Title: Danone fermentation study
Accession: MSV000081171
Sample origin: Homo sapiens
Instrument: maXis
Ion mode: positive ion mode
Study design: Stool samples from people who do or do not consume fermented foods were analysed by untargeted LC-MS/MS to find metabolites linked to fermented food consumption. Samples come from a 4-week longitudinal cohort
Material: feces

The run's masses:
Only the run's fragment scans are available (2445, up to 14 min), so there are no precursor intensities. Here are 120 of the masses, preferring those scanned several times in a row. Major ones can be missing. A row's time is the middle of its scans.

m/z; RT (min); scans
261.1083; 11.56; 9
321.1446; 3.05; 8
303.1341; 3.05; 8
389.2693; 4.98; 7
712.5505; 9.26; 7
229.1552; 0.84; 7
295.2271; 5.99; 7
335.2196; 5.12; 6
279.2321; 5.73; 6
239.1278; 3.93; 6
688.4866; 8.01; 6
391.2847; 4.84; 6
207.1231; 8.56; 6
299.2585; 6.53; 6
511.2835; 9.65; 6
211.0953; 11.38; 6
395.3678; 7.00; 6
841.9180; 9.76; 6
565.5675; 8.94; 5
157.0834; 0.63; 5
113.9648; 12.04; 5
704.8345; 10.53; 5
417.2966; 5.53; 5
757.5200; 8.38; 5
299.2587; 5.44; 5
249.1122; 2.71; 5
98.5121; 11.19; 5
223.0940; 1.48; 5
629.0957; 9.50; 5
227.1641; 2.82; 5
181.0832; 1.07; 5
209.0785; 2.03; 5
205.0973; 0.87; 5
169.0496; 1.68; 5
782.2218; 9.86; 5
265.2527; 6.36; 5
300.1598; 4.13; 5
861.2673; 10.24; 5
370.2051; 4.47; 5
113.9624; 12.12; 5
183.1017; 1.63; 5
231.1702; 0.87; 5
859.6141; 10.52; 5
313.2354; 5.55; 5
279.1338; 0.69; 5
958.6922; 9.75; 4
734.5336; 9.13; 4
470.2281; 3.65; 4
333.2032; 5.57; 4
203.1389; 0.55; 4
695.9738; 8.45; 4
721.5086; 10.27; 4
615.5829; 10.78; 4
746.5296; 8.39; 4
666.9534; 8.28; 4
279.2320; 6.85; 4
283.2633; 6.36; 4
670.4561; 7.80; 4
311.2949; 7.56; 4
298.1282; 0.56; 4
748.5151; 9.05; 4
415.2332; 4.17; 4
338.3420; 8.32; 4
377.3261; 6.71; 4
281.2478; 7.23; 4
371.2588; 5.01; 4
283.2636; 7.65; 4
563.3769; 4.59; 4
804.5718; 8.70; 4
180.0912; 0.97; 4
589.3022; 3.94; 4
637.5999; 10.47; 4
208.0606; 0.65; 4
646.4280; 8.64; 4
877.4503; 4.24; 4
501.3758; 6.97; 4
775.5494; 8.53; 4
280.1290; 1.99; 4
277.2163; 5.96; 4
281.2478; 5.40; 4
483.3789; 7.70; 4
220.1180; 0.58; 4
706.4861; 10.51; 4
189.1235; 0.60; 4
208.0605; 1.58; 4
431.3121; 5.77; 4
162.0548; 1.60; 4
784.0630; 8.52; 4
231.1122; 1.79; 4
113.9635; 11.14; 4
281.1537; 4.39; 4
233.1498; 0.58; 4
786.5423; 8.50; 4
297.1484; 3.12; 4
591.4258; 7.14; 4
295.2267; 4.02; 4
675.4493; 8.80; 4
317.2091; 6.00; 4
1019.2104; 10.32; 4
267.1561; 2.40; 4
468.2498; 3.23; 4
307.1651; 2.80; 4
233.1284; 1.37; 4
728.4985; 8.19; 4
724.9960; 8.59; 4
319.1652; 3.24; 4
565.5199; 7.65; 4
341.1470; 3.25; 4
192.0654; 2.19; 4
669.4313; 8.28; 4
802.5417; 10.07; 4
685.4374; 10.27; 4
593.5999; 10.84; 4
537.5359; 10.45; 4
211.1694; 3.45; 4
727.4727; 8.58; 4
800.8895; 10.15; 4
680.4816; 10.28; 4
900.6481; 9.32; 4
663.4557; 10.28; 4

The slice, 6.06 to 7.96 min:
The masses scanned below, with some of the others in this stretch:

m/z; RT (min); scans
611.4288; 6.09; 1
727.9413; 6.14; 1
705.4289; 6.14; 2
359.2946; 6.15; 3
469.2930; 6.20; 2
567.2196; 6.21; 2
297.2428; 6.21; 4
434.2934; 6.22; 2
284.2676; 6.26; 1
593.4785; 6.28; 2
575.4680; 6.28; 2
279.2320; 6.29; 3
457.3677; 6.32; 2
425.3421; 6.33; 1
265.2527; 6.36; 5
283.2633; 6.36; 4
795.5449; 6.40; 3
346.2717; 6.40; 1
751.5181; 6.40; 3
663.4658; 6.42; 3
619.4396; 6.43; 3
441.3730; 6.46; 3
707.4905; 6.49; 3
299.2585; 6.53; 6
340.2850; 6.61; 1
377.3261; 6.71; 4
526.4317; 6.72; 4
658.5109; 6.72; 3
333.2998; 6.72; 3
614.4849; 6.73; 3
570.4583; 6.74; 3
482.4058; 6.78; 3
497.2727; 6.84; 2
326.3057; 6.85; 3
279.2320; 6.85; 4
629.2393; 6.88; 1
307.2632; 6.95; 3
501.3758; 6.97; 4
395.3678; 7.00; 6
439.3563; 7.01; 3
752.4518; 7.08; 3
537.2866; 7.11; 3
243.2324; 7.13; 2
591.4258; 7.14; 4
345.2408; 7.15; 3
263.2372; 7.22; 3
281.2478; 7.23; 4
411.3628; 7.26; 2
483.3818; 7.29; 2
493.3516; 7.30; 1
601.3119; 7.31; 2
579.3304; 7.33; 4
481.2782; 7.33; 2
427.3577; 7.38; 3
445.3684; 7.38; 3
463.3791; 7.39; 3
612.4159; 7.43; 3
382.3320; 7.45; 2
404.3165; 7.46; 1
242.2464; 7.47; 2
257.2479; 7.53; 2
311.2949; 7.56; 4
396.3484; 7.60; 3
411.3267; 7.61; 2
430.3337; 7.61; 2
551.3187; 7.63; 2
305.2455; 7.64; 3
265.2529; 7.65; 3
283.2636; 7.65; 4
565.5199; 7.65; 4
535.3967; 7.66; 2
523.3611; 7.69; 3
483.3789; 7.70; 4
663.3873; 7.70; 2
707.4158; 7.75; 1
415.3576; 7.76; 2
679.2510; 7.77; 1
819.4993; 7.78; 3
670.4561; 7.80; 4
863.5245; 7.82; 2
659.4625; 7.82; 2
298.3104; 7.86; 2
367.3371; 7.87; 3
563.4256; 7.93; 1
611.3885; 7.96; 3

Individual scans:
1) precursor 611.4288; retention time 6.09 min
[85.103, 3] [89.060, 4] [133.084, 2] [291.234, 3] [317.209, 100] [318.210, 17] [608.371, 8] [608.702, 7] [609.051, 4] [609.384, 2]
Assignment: A weak lead: FA 18:3;O, C18H30O3, [2M+Na]+. Another ion of the same compound would help confirm this.
Peaks:
- m/z 317.209 C18H30NaO3+

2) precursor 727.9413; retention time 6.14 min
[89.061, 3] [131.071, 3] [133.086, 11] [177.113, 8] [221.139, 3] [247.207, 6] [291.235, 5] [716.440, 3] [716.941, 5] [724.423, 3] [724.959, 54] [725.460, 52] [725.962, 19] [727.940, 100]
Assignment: Low-mass fragments fit 131.071 C6H11O3+, 89.061 C4H9O2+. No formula scored well. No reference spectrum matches.

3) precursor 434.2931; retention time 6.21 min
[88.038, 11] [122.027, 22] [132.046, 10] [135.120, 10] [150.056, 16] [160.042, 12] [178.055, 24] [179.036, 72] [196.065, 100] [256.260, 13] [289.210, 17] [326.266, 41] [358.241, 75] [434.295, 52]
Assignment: No formula scored well. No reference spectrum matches.

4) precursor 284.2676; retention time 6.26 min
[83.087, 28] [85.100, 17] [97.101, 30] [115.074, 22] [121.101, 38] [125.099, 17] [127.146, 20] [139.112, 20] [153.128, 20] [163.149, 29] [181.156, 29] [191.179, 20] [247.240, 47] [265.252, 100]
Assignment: Ion formula probably C18H35O2+. What was isolated is the M+1 isotope of that ion.

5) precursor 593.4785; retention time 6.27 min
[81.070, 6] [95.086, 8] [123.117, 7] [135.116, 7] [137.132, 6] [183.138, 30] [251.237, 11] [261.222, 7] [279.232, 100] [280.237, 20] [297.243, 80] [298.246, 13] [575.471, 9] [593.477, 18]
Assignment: Composition C36H65O6+; not identified further.
Peaks:
- m/z 81.070 C6H9+
- m/z 95.086 C7H11+
- m/z 123.117 C9H15+
- m/z 137.132 C10H17+
- m/z 183.138 C11H19O2+
- m/z 251.237 C17H31O+
- m/z 261.222 C18H29O+
- m/z 279.232 C18H31O2+
- m/z 297.243 C18H33O3+
- m/z 593.477 C36H65O6+ precursor

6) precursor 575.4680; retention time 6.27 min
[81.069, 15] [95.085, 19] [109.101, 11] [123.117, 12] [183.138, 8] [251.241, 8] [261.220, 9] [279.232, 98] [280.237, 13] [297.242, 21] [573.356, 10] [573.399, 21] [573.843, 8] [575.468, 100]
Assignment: Composition C36H63O5+; not identified further. Another ion of the same compound would help confirm this.
Peaks:
- m/z 81.069 C6H9+
- m/z 95.085 C7H11+
- m/z 109.101 C8H13+
- m/z 123.117 C9H15+
- m/z 183.138 C11H19O2+
- m/z 279.232 C18H31O2+
- m/z 297.242 C18H33O3+
- m/z 575.468 C36H63O5+ precursor

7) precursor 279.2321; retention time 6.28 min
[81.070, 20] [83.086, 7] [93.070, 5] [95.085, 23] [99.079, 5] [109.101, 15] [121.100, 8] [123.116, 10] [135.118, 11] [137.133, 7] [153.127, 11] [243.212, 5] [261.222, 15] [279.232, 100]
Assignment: Composition C18H31O2+; not identified further.
Peaks:
- m/z 81.070 C6H9+
- m/z 83.086 C6H11+
- m/z 93.070 C7H9+
- m/z 95.085 C7H11+
- m/z 109.101 C8H13+
- m/z 121.100 C9H13+
- m/z 123.116 C9H15+
- m/z 137.133 C10H17+
- m/z 153.127 C10H17O+
- m/z 243.212 C18H27+ (loss of 2 H2O)
- m/z 261.222 C18H29O+ (loss of H2O)
- m/z 279.232 C18H31O2+ precursor

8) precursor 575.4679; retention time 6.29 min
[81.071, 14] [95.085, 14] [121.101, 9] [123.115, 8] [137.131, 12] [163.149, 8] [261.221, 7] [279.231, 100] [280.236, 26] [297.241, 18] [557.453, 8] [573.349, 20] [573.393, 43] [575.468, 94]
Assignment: Composition C36H63O5+; not identified further. Another ion of the same compound would help confirm this.

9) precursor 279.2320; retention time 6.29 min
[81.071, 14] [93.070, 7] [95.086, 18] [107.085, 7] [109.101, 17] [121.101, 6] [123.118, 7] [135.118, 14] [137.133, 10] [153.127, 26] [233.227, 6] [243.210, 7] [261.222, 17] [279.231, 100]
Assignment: Composition C18H31O2+; not identified further.
Peaks:
- m/z 81.071 C6H9+
- m/z 93.070 C7H9+
- m/z 95.086 C7H11+
- m/z 107.085 C8H11+
- m/z 109.101 C8H13+
- m/z 121.101 C9H13+
- m/z 135.118 C10H15+
- m/z 137.133 C10H17+
- m/z 153.127 C10H17O+
- m/z 233.227 C17H29+ (loss of CH2O2)
- m/z 243.210 C18H27+ (loss of 2 H2O)
- m/z 261.222 C18H29O+ (loss of H2O)
- m/z 279.231 C18H31O2+ precursor

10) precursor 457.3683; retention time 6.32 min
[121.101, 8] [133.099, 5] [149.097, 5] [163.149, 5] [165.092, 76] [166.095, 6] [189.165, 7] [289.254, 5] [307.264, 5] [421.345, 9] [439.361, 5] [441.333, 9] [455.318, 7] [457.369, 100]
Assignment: Composition C30H49O3+; not identified further.
Peaks:
- m/z 121.101 C9H13+
- m/z 149.097 C10H13O+
- m/z 165.092 C10H13O2+
- m/z 307.264 C20H35O2+
- m/z 421.345 C30H45O+ (loss of 2 H2O)
- m/z 457.369 C30H49O3+ precursor

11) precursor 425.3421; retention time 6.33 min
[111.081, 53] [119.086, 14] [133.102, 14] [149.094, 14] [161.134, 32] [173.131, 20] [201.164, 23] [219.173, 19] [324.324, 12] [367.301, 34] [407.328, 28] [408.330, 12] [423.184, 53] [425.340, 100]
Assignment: Composition C29H45O2+; not identified further.

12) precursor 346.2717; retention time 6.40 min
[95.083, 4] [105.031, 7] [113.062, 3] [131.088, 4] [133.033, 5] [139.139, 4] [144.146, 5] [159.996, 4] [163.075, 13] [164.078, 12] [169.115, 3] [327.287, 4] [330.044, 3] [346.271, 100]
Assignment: Composition C20H37NNaO2+; not identified further. Another ion of the same compound would help confirm this.

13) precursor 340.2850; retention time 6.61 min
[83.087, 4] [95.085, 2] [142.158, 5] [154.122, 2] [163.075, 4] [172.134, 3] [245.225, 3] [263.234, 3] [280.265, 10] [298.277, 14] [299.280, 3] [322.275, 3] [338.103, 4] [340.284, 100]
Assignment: Composition C20H38NO3+; not identified further.

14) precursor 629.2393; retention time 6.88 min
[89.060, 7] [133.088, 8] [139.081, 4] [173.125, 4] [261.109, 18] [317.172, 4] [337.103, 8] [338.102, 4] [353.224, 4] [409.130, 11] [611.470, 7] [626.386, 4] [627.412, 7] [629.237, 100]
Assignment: Low-mass fragments fit 89.060 C4H9O2+. Often a marker: 89.060 (polyethylene glycol unit); isomers are possible. No formula scored well. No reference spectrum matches.

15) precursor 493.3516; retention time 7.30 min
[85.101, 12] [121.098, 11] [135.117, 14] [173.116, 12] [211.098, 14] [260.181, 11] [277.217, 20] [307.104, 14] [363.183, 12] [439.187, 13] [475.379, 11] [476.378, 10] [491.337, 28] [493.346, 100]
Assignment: Low-mass fragments fit 135.117 C10H15+, 85.101 C6H13+. No formula scored well. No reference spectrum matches.

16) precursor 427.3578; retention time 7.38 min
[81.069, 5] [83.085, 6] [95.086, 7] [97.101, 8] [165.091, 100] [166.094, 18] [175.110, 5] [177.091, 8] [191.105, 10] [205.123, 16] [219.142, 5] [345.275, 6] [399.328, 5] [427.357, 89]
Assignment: Ion C29H47O2+, likely [M+H]+ of C29H46O2; structure open. Likely class: Prenol lipids.
Peaks:
- m/z 81.069 C6H9+
- m/z 83.085 C6H11+
- m/z 95.086 C7H11+
- m/z 97.101 C7H13+
- m/z 165.091 C10H13O2+
- m/z 177.091 C11H13O2+
- m/z 205.123 C13H17O2+
- m/z 427.357 C29H47O2+ precursor
Ranked candidates for C29H46O2 [M+H]+:
- 0.45 CC(C)=CCCC(C)=CCCC(C)CCCC1(C)CCc2c(C)c(O)c(C)c(C)c2O1
- 0.07 C=CC(C(C)CCC=C(C)CCCC(C)C)C1(C)CCc2c(C)c(O)c(C)c(C)c2O1
- 0.06 CC(C)=CCCC(C)=CCCC(C)=CCCC(C)CCc1c(C)c(O)c(C)c(C)c1O
- 0.42 none of these

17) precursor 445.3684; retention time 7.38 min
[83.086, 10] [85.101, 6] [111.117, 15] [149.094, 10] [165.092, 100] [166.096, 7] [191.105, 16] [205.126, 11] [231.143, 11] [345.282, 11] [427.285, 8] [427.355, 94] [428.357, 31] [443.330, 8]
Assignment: Ion C29H49O3+, likely [M+H]+ of C29H48O3; structure open. A better scan would help confirm this.
Peaks:
- m/z 83.086 C6H11+
- m/z 85.101 C6H13+
- m/z 111.117 C8H15+
- m/z 165.092 C10H13O2+
- m/z 427.355 C29H47O2+ (loss of H2O)

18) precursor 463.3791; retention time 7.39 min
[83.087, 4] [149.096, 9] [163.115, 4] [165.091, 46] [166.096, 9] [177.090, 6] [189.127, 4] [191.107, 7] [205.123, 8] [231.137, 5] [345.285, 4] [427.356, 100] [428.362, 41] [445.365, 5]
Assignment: Tentatively Cc1c(C)c2c(c(C)c1O)CCC(C)(CCCC(C)CCCC(C)(O)CCCC(C)(C)O)O2 or a related isomer (C29H50O4, [M+H]+).
Peaks:
- m/z 149.096 C10H13O+
- m/z 165.091 C10H13O2+
- m/z 177.090 C11H13O2+
- m/z 189.127 C13H17O+
- m/z 191.107 C12H15O2+
- m/z 205.123 C13H17O2+
- m/z 427.356 C29H47O2+ (loss of 2 H2O)
Ranked candidates for C29H50O4 [M+H]+:
- 0.37 Cc1c(C)c2c(c(C)c1O)CCC(C)(CCCC(C)CCCC(C)(O)CCCC(C)(C)O)O2
- 0.10 CC1=C(C)C(=O)C(CCC(C)(O)CCCC(C)CCCC(C)CCCC(C)(C)O)=C(C)C1=O
- 0.09 Cc1c(C)c2c(c(C)c1O)CCC(C)(CCCC(C)CC(O)CC(C)CCCC(C)(C)O)O2
- 0.04 Cc1c(C)c2c(c(C)c1O)CC(O)C(C)(CCCC(C)CCCC(C)CCCC(C)CO)O2 (in silico)
- 0.40 none of these

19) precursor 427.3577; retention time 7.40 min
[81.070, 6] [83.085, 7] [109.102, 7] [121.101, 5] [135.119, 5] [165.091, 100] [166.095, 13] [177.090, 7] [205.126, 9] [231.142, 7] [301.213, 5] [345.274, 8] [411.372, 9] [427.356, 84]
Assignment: Elutes with scan 18, and together they fit one molecule, C29H50O4, as [M+H]+ there and [M+H-2H2O]+ here. So this ion is probably C29H47O2+.
Peaks:
- m/z 81.070 C6H9+
- m/z 83.085 C6H11+
- m/z 109.102 C8H13+
- m/z 121.101 C9H13+
- m/z 165.091 C10H13O2+
- m/z 427.356 C29H47O2+ precursor
Ranked candidates for C29H46O2 [M+H]+:
- 0.17 CC(C)=CCCC(C)=CCCC(C)CCCC1(C)CCc2c(C)c(O)c(C)c(C)c2O1
- 0.10 C=CC(C(C)CCC=C(C)CCCC(C)C)C1(C)CCc2c(C)c(O)c(C)c(C)c2O1
- 0.03 Cc1c(C)c2c(c(C)c1O)CCC(C)(CCCC(C)CC=CC(C)C=CCC(C)C)O2
- 0.70 none of these

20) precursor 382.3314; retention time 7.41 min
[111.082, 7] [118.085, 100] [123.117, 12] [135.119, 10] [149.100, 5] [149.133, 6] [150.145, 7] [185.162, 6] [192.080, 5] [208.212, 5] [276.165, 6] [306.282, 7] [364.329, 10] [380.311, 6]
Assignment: Low-mass fragments fit 149.133 C11H17+, 123.117 C9H15+. No formula scored well. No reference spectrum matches.

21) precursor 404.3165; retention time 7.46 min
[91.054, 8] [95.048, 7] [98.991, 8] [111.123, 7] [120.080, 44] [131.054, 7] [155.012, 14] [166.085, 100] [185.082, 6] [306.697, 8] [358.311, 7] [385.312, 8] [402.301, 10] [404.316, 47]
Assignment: Tentatively Phe-C16:0, CCCCCCCCCCCCCCCC(=O)NC(Cc1ccccc1)C(=O)O or a related isomer (C25H41NO3, [M+H]+). Likely class: Carboxylic acids and derivatives.
Peaks:
- m/z 91.054 C7H7+
- m/z 95.048 C6H7O+
- m/z 166.085 C9H12NO2+
- m/z 358.311 C24H40NO+ (loss of CH2O2)
- m/z 404.316 C25H42NO3+ precursor
Ranked candidates for C25H41NO3 [M+H]+:
- 0.15 Phe-C16:0, CCCCCCCCCCCCCCCC(=O)NC(Cc1ccccc1)C(=O)O
- 0.85 none of these

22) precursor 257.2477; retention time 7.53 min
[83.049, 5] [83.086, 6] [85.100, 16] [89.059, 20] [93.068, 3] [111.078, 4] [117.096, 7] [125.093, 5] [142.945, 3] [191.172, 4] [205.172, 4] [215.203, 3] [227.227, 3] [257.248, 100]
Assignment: Ion C16H33O2+, likely [M+H]+ of C16H32O2; structure open.

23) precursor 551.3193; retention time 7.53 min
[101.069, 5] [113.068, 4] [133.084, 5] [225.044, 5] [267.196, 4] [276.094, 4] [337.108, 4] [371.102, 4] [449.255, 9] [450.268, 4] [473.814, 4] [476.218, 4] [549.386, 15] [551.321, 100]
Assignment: Ion formula probably C28H48NaO9+. Another ion of the same compound would help confirm this.

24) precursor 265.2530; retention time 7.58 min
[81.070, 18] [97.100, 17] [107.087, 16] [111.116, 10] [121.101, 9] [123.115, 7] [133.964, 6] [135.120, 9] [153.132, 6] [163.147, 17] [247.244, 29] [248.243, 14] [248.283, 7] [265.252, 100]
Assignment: Composition C18H33O+; not identified further.

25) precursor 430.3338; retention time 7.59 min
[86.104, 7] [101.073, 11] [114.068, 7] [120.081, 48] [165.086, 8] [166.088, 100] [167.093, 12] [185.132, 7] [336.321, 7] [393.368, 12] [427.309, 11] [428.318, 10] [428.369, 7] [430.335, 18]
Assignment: Ion formula probably C27H44NO3+.

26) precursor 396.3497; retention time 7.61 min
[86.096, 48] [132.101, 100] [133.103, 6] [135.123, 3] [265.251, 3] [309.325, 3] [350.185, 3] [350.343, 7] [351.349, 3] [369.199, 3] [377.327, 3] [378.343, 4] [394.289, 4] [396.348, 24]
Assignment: Ion C24H46NO3+, likely [M+H]+ of C24H45NO3; structure open. Likely class: Carboxylic acids and derivatives.
Peaks:
- m/z 86.096 C5H12N+
- m/z 132.101 C6H14NO2+
- m/z 350.343 C23H44NO+ (loss of CH2O2)
- m/z 396.348 C24H46NO3+ precursor

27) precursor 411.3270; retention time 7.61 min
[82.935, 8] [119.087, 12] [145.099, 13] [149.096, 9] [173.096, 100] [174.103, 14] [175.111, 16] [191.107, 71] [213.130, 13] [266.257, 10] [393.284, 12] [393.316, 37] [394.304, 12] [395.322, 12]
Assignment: Neutral losses: H2O to 393.316. Formula candidates: C28H43O2+, score 0.77. If C28H43O2+: assigned product ions: 393.316 C28H41O+, 191.107 C12H15O2+, 173.096 C12H13O+, 149.096 C10H13O+. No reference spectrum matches.

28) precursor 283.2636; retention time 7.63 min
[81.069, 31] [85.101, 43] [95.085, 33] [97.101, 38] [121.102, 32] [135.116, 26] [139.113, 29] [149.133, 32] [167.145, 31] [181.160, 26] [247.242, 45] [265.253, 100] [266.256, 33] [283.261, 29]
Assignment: Composition C18H35O2+; not identified further. A better scan would help confirm this.
Peaks:
- m/z 85.101 C6H13+
- m/z 95.085 C7H11+
- m/z 97.101 C7H13+
- m/z 135.116 C10H15+
- m/z 149.133 C11H17+
- m/z 247.242 C18H31+ (loss of 2 H2O)
- m/z 265.253 C18H33O+ (loss of H2O)
- m/z 283.261 C18H35O2+ precursor

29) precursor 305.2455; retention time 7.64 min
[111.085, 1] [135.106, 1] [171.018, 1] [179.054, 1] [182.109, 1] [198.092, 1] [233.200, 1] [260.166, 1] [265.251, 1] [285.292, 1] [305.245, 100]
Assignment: Composition C18H34NaO2+; not identified further. Another ion of the same compound would help confirm this.

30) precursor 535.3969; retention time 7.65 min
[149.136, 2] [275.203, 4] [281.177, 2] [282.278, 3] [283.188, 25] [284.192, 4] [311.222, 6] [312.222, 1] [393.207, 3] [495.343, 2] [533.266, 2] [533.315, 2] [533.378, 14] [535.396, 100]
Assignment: Ion formula probably C30H56NaO6+.
Peaks:
- m/z 283.188 C14H28NaO4+
- m/z 311.222 C18H31O4+
- m/z 535.396 C30H56NaO6+ precursor

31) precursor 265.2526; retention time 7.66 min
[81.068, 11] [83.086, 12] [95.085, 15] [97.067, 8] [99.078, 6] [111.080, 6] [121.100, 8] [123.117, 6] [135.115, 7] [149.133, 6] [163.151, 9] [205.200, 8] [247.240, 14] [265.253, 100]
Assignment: Composition C18H33O+; not identified further.

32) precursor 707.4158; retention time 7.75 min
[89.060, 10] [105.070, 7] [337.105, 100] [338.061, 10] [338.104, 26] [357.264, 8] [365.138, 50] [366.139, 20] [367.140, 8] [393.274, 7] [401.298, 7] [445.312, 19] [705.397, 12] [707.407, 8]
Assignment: Low-mass fragments fit 105.070 C8H9+, 89.060 C4H9O2+. No formula scored well. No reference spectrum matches.

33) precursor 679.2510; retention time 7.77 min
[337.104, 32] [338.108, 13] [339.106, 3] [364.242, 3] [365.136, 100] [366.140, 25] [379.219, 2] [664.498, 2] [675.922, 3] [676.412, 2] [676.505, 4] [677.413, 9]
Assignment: Formula candidates: C35H39N2O12+, score 0.09. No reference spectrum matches.

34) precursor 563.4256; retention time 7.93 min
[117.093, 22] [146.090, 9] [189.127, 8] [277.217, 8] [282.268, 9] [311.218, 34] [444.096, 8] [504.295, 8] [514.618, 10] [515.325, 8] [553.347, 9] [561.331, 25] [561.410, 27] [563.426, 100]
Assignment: No formula scored well. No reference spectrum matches.

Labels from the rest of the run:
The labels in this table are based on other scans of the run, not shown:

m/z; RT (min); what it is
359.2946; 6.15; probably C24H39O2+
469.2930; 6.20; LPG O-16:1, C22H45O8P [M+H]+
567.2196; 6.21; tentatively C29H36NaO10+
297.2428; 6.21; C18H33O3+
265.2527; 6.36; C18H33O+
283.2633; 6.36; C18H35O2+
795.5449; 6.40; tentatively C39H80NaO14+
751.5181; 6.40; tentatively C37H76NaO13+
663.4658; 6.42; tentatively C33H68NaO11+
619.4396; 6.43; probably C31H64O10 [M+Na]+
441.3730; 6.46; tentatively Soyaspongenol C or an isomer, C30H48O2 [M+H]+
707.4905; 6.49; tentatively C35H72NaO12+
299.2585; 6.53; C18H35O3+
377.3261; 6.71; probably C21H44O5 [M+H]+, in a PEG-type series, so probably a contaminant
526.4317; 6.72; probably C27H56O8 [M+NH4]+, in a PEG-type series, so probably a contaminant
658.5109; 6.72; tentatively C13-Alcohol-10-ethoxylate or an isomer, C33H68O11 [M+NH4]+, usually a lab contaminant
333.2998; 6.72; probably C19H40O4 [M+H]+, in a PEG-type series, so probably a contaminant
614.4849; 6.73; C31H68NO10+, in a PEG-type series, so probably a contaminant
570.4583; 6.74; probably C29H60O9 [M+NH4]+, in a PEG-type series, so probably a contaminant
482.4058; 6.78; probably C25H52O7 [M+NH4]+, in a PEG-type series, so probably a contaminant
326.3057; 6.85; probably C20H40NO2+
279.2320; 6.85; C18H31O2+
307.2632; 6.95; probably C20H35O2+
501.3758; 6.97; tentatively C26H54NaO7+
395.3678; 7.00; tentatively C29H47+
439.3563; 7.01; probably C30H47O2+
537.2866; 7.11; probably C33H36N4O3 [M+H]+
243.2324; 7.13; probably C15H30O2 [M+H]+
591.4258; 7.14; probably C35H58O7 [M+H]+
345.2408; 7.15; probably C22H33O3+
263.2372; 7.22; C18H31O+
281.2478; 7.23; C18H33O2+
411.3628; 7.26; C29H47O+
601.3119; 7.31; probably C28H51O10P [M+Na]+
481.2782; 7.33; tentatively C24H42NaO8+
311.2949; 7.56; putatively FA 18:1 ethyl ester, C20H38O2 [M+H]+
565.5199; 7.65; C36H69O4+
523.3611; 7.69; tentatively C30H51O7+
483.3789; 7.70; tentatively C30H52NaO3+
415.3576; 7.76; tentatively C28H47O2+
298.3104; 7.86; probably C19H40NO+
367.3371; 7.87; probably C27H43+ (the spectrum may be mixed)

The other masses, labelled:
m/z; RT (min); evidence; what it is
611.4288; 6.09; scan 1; tentatively FA 18:3;O, C18H30O3 [2M+Na]+
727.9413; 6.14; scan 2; unassigned
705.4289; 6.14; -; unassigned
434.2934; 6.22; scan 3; unassigned
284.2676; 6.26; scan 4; perhaps an isotope peak of C18H35O2+
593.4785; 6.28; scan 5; C36H65O6+
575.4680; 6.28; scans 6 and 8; probably C36H63O5+
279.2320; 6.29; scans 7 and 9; C18H31O2+
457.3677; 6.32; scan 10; C30H49O3+
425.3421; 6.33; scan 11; probably C29H45O2+
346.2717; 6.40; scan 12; probably C20H37NNaO2+
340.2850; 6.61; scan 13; probably C20H38NO3+
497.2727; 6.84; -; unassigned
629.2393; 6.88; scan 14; unassigned
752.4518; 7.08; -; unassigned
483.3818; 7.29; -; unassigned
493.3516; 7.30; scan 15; unassigned
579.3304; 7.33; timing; probably [M+H]+ of the molecule that gives 601.3119 (C28H51O10P)
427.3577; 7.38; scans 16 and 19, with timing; probably [M+H-2H2O]+ of the molecule that gives 463.3791 (C29H50O4)
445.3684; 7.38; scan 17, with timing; probably [M+H-H2O]+ of the molecule that gives 463.3791 (C29H50O4)
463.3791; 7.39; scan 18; tentatively Cc1c(C)c2c(c(C)c1O)CCC(C)(CCCC(C)CCCC(C)(O)CCCC(C)(C)O)O2 or an isomer, C29H50O4 [M+H]+
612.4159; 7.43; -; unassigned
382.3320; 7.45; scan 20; unassigned
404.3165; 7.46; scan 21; tentatively Phe-C16:0 or an isomer, C25H41NO3 [M+H]+
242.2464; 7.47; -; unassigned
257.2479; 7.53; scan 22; probably C16H32O2 [M+H]+
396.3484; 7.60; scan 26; probably C24H45NO3 [M+H]+
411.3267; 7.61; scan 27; unassigned
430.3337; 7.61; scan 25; tentatively C27H44NO3+
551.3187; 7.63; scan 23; tentatively C28H48NaO9+
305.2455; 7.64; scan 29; probably C18H34NaO2+
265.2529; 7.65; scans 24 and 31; probably C18H33O+
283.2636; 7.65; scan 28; probably C18H35O2+
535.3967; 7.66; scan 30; tentatively C30H56NaO6+
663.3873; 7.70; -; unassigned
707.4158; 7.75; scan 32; unassigned
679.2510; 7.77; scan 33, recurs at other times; unassigned (perhaps background, or a peak's tail)
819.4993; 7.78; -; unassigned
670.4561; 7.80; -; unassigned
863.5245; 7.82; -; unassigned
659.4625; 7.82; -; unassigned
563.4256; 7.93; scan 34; unassigned
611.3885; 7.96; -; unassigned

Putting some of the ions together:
- At 7.31 min, 2 masses probably come from one molecule, C28H51O10P: 601.3119 [M+Na]+ and 579.3304 [M+H]+.
- At 7.39 min, 3 masses probably come from one molecule, tentatively Cc1c(C)c2c(c(C)c1O)CCC(C)(CCCC(C)CCCC(C)(O)CCCC(C)(C)O)O2 or an isomer (C29H50O4): 463.3791 [M+H]+, 445.3684 [M+H-H2O]+ and 427.3577 [M+H-2H2O]+.